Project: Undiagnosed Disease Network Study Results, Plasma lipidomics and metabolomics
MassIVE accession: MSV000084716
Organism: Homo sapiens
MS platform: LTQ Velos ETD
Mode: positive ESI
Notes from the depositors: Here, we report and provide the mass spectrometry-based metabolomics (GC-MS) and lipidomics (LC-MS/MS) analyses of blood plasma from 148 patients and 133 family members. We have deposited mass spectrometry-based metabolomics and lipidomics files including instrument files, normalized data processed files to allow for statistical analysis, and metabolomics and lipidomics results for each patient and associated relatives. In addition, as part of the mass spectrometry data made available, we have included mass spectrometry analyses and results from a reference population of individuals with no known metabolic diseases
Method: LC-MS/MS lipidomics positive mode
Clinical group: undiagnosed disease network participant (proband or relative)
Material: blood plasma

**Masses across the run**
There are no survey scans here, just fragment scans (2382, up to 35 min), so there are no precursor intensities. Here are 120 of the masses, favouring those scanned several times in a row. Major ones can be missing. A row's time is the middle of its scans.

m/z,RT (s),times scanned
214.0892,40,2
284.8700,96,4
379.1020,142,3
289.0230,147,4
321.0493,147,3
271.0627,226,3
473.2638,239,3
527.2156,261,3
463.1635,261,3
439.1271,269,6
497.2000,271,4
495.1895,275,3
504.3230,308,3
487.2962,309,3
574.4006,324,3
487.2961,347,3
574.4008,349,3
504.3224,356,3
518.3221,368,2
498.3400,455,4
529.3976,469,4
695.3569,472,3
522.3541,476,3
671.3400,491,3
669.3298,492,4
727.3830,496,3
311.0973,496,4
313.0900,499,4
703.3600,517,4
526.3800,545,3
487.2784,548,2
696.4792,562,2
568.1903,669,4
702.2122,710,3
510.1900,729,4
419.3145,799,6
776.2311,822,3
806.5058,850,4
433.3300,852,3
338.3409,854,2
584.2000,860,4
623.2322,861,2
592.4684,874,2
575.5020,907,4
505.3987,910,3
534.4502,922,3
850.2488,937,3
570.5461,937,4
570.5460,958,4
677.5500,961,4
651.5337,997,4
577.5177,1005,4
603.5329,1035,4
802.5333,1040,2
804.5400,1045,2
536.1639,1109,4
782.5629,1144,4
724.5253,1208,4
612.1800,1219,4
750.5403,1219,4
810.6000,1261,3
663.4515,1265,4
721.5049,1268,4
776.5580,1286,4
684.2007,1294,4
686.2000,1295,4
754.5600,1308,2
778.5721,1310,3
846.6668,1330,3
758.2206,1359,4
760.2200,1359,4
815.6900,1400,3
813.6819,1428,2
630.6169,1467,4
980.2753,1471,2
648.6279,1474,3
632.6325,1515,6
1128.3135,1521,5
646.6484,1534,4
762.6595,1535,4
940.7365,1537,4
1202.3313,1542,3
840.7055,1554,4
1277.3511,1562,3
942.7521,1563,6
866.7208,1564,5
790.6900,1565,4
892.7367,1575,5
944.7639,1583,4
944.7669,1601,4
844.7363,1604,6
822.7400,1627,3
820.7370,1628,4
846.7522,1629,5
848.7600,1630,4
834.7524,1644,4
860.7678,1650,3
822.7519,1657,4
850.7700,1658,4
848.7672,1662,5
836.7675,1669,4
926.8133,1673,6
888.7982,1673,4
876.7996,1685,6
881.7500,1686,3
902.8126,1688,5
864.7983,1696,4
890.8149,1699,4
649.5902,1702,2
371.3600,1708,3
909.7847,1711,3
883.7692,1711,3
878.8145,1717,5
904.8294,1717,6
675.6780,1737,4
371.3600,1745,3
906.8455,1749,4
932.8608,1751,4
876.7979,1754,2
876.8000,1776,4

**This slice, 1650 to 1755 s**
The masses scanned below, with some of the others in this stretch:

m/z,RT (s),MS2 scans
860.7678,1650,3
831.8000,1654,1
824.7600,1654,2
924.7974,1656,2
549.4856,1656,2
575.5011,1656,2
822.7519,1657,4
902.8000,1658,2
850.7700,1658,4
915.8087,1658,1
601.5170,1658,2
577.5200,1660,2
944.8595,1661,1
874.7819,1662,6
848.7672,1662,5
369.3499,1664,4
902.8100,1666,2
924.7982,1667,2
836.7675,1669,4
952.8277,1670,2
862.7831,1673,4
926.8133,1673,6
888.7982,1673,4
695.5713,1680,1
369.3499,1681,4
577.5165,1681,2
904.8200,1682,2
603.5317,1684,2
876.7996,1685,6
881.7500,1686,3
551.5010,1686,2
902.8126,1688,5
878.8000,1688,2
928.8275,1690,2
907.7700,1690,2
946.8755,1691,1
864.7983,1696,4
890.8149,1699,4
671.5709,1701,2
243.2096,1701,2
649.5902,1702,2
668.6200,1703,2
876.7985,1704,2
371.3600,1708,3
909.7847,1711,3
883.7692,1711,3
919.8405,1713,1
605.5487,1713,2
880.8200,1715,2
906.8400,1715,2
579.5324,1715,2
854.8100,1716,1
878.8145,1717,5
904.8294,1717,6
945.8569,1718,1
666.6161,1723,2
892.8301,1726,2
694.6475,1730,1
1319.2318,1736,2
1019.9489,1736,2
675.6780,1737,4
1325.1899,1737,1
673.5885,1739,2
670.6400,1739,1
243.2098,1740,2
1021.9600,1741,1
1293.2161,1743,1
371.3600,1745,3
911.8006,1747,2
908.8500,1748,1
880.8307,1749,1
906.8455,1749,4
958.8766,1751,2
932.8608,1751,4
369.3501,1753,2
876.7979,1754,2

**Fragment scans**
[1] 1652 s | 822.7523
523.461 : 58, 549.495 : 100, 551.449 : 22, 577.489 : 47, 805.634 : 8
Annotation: Best ion formula, uncertain: C51H100NO6+.

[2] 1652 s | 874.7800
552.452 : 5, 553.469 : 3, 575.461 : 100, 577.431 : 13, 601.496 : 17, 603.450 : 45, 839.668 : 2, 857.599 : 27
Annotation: Best ion formula, uncertain: C55H104NO6+. This scan alone may not settle the call. Some main peaks are unassigned, so the spectrum may be mixed.

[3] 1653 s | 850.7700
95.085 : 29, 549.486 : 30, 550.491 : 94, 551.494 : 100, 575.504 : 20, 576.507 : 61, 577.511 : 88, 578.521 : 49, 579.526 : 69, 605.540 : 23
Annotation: Best ion formula, uncertain: C53H102NO6+. The selected precursor is its M+2 isotope peak.

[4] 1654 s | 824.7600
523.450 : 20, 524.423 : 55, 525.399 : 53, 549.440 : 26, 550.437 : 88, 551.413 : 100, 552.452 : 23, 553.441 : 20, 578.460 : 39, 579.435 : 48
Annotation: Best ion formula, uncertain: C51H100NO6+. The selected precursor is its M+2 isotope peak.

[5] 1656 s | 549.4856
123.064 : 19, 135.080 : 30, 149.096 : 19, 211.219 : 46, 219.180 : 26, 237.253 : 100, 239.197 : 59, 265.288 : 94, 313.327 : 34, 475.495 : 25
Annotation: Fragments with one fitting formula: 149.096 C10H13O+.

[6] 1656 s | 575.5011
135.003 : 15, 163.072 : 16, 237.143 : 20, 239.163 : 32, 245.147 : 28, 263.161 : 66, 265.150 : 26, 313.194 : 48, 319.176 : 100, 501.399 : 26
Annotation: The ion is C37H67O4+. This scan alone may not settle the call. Some main peaks are unassigned, so the spectrum may be mixed.

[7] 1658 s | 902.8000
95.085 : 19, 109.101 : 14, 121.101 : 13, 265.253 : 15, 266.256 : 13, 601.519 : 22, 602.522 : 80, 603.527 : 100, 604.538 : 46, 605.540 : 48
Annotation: Fragments with one fitting formula: 121.101 C9H13+, 109.101 C8H13+, 95.085 C7H11+.

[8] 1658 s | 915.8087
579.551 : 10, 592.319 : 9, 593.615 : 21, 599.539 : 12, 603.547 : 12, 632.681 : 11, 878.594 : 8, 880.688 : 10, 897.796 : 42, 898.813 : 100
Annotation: Best ion formula, uncertain: C57H107N2O6+. Another ion of the same compound would help confirm this.

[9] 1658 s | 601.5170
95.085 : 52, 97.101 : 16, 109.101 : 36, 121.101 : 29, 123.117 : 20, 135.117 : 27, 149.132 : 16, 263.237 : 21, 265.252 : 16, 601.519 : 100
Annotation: Best ion formula, uncertain: C39H69O4+.
Peaks: m/z 601.519 precursor; m/z 265.252 C18H33O+; m/z 263.237 C18H31O+; m/z 149.132 C11H17+; m/z 135.117 C10H15+; m/z 123.117 C9H15+; m/z 121.101 C9H13+; m/z 109.101 C8H13+; m/z 97.101 C7H13+; m/z 95.085 C7H11+

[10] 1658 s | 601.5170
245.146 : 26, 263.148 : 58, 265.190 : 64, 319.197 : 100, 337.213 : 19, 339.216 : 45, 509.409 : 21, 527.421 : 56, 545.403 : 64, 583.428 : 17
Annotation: Best ion formula, uncertain: C39H69O4+. This scan alone may not settle the call. Some main peaks are unassigned, so the spectrum may be mixed.

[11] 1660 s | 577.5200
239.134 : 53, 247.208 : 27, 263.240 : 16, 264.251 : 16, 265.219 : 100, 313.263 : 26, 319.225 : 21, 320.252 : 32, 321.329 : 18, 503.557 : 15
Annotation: Best ion formula, uncertain: C37H69O4+. This scan alone may not settle the call. Some main peaks are unassigned, so the spectrum may be mixed.

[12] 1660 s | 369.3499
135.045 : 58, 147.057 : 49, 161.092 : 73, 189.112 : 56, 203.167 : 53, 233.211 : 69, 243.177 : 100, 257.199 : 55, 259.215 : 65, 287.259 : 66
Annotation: The ion is C27H45+. This scan alone may not settle the call. Some main peaks are unassigned, so the spectrum may be mixed.

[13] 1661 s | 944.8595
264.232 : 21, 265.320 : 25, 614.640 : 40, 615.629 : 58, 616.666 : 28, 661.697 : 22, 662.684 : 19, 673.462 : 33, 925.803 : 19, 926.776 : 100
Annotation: Best ion formula, uncertain: C60H114NO6+.

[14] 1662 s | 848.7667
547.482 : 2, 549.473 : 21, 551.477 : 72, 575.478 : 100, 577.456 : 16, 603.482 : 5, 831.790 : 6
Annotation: Best ion formula, uncertain: C53H102NO6+. This scan alone may not settle the call. Some main peaks are unassigned, so the spectrum may be mixed.

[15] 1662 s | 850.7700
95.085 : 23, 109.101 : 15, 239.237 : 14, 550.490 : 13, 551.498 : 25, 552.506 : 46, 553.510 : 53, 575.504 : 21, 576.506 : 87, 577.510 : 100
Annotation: Best ion formula, uncertain: C53H102NO6+. The selected precursor is its M+2 isotope peak.

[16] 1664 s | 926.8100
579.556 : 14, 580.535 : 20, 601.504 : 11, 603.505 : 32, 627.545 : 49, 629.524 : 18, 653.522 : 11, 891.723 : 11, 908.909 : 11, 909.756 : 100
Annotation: Best ion formula, uncertain: C59H106NO6+. The selected precursor is its M+2 isotope peak.

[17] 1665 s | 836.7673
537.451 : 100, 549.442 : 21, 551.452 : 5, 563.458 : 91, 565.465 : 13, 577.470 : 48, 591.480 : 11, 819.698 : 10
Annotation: Best ion formula, uncertain: C52H102NO6+. This scan alone may not settle the call. Some main peaks are unassigned, so the spectrum may be mixed.

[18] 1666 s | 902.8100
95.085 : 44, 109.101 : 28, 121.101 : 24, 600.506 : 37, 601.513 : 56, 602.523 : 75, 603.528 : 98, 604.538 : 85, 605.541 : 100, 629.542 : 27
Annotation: The ion is C57H108NO6+. This scan alone may not settle the call.

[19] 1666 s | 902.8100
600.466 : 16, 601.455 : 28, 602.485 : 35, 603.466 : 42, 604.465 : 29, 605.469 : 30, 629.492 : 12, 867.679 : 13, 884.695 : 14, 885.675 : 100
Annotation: Best ion formula, uncertain: C57H108NO6+. This scan alone may not settle the call. Some main peaks are unassigned, so the spectrum may be mixed.

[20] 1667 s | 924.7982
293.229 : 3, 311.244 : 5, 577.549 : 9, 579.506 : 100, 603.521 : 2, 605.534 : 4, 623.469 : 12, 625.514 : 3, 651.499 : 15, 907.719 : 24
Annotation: The ion is C59H106NO6+.

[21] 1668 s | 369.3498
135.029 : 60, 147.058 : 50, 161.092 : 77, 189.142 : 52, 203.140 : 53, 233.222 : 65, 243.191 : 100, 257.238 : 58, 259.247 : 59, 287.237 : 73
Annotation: The ion is C27H45+. This scan alone may not settle the call. Some main peaks are unassigned, so the spectrum may be mixed.

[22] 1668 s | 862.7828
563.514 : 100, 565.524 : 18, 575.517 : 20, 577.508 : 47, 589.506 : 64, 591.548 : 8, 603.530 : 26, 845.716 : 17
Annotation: The ion is C54H104NO6+.

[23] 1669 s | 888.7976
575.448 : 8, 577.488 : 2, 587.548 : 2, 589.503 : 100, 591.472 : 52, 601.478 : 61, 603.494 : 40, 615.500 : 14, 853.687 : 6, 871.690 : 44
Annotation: Best ion formula, uncertain: C56H106NO6+. This scan alone may not settle the call. Some main peaks are unassigned, so the spectrum may be mixed.

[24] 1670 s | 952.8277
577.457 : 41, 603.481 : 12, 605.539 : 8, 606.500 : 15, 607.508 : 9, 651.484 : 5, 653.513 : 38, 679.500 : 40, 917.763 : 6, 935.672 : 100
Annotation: Best ion formula, uncertain: C61H110NO6+. This scan alone may not settle the call. Some main peaks are unassigned, so the spectrum may be mixed.

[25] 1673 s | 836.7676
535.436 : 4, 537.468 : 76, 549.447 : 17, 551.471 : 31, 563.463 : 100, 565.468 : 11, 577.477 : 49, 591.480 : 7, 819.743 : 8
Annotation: Best ion formula, uncertain: C52H102NO6+. This scan alone may not settle the call. Some main peaks are unassigned, so the spectrum may be mixed.

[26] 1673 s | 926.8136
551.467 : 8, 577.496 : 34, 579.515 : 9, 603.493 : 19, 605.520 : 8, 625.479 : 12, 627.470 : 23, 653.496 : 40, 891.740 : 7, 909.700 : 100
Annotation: Best ion formula, uncertain: C59H108NO6+. Some main peaks are unassigned, so the spectrum may be mixed.

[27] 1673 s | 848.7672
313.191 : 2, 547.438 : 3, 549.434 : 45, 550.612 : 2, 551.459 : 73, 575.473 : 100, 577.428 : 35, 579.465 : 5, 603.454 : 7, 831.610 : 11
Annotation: Best ion formula, uncertain: C53H102NO6+. Some main peaks are unassigned, so the spectrum may be mixed.

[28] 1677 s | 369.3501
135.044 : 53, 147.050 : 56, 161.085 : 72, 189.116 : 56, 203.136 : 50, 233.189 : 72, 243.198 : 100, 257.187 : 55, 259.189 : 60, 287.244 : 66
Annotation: The ion is C27H45+. This scan alone may not settle the call. Some main peaks are unassigned, so the spectrum may be mixed.

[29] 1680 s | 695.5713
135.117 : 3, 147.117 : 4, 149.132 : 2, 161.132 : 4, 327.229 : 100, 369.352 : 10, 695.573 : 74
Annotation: Probably CE 20:4, C47H76O2, as [M+Na]+.
Peaks: m/z 695.573 precursor; m/z 369.352 C27H45+; m/z 327.229 C20H32NaO2+; m/z 161.132 C12H17+; m/z 147.117 C11H15+

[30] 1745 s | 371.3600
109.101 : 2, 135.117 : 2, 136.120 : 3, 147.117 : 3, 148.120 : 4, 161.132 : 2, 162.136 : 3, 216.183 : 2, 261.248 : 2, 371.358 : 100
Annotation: Fragments with one fitting formula: 161.132 C12H17+, 147.117 C11H15+, 135.117 C10H15+, 109.101 C8H13+.

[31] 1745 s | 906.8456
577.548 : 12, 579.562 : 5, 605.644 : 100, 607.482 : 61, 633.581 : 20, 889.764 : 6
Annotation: Best ion formula, uncertain: C57H112NO6+. This scan alone may not settle the call.
Peaks: m/z 633.581 C41H77O4+

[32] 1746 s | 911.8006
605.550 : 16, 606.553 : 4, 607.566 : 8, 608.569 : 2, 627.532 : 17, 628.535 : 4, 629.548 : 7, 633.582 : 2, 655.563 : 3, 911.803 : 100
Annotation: Ion C57H108NaO6+, likely [M+Na]+ of C57H108O6; structure open. Likely class: Glycerolipids.
Peaks: m/z 911.803 precursor; m/z 655.563 C41H76NaO4+; m/z 633.582 C41H77O4+; m/z 627.532 C39H72NaO4+; m/z 607.566 C39H75O4+; m/z 605.550 C39H73O4+

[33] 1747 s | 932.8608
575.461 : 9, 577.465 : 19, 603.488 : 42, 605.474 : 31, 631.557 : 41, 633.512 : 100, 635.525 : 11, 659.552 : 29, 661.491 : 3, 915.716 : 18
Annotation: Best ion formula, uncertain: C59H114NO6+. This scan alone may not settle the call. Some main peaks are unassigned, so the spectrum may be mixed.

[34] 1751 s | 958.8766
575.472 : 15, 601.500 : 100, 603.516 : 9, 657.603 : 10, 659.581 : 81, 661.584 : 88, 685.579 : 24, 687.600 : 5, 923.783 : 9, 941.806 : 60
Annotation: Best ion formula, uncertain: C61H116NO6+. Some main peaks are unassigned, so the spectrum may be mixed.

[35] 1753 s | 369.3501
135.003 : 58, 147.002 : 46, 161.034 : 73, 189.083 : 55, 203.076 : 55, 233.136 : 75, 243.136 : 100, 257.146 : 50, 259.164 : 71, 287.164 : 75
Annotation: The ion is C27H45+. This scan alone may not settle the call. Some main peaks are unassigned, so the spectrum may be mixed.

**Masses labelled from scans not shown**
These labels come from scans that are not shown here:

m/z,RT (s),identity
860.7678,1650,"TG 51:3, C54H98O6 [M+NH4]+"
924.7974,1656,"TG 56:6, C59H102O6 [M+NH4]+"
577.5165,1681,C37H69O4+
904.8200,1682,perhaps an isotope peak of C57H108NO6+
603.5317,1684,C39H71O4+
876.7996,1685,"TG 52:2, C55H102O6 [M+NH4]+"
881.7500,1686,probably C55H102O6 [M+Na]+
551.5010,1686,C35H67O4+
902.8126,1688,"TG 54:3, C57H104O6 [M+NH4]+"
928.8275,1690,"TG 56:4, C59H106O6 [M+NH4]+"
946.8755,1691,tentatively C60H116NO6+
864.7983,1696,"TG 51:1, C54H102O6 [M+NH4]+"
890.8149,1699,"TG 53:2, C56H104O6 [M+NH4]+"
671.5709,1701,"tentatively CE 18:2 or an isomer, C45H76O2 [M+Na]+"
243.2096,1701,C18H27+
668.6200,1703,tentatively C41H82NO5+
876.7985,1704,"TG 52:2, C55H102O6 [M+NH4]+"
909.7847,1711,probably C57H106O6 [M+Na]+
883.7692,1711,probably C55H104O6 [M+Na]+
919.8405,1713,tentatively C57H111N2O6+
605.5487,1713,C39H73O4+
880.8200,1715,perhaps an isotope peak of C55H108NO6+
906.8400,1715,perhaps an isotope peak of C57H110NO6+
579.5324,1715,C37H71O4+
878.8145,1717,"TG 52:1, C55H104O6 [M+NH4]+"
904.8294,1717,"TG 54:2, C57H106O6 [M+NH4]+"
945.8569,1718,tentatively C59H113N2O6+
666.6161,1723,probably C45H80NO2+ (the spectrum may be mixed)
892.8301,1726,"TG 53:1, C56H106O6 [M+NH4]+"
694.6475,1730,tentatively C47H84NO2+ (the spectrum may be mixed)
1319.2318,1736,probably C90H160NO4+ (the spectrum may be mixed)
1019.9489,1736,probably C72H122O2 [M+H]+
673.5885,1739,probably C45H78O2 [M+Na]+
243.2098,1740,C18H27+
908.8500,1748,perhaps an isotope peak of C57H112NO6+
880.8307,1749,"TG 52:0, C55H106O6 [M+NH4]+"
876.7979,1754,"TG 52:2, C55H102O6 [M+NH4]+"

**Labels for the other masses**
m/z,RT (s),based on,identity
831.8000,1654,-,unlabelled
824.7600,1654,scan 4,perhaps an isotope peak of C51H100NO6+
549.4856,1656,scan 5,unlabelled
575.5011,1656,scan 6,probably C37H67O4+ (the spectrum may be mixed)
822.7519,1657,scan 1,tentatively C51H100NO6+
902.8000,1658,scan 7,unlabelled
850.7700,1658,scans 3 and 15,perhaps an isotope peak of C53H102NO6+
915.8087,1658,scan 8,tentatively C57H107N2O6+
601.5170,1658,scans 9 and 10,tentatively C39H69O4+
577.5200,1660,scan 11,tentatively C37H69O4+ (the spectrum may be mixed)
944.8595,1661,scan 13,tentatively C60H114NO6+
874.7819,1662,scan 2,tentatively C55H104NO6+ (the spectrum may be mixed)
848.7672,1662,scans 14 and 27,tentatively C53H102NO6+ (the spectrum may be mixed)
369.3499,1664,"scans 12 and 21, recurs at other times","probably C27H45+ (the spectrum may be mixed) (perhaps background, or a peak's tail)"
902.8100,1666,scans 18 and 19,probably C57H108NO6+
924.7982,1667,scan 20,probably C59H106NO6+
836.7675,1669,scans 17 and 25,tentatively C52H102NO6+ (the spectrum may be mixed)
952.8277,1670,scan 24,tentatively C61H110NO6+ (the spectrum may be mixed)
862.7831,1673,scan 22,probably C54H104NO6+
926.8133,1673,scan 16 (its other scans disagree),perhaps an isotope peak of C59H106NO6+
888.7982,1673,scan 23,tentatively C56H106NO6+ (the spectrum may be mixed)
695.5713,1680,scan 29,"likely CE 20:4, C47H76O2 [M+Na]+"
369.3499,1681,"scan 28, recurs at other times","probably C27H45+ (the spectrum may be mixed) (perhaps background, or a peak's tail)"
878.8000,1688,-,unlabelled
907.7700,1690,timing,probably [M+Na]+ of the molecule that gives 902.8126 (TG 54:3)
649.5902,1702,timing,probably [M+H]+ of the molecule that gives 671.5709 (tentatively CE 18:2 or an isomer)
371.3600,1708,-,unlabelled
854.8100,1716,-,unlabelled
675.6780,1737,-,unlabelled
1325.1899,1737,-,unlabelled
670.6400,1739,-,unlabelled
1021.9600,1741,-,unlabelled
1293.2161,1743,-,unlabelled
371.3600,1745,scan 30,unlabelled
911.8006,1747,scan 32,probably C57H108O6 [M+Na]+
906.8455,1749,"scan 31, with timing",probably [M+NH4]+ of the molecule that gives 911.8006 (C57H108O6)
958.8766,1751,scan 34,tentatively C61H116NO6+ (the spectrum may be mixed)
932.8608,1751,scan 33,tentatively C59H114NO6+ (the spectrum may be mixed)
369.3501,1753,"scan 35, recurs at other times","probably C27H45+ (the spectrum may be mixed) (perhaps background, or a peak's tail)"

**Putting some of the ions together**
- At 1688 s, 2 masses probably come from one molecule, TG 54:3 (C57H104O6): 902.8126 [M+NH4]+ and 907.7700 [M+Na]+.
- At 1701 s, 2 masses probably come from one molecule, tentatively CE 18:2 or an isomer (C45H76O2): 671.5709 [M+Na]+ and 649.5902 [M+H]+.
- At 1747 s, 2 masses probably come from one molecule, C57H108O6: 911.8006 [M+Na]+ and 906.8455 [M+NH4]+.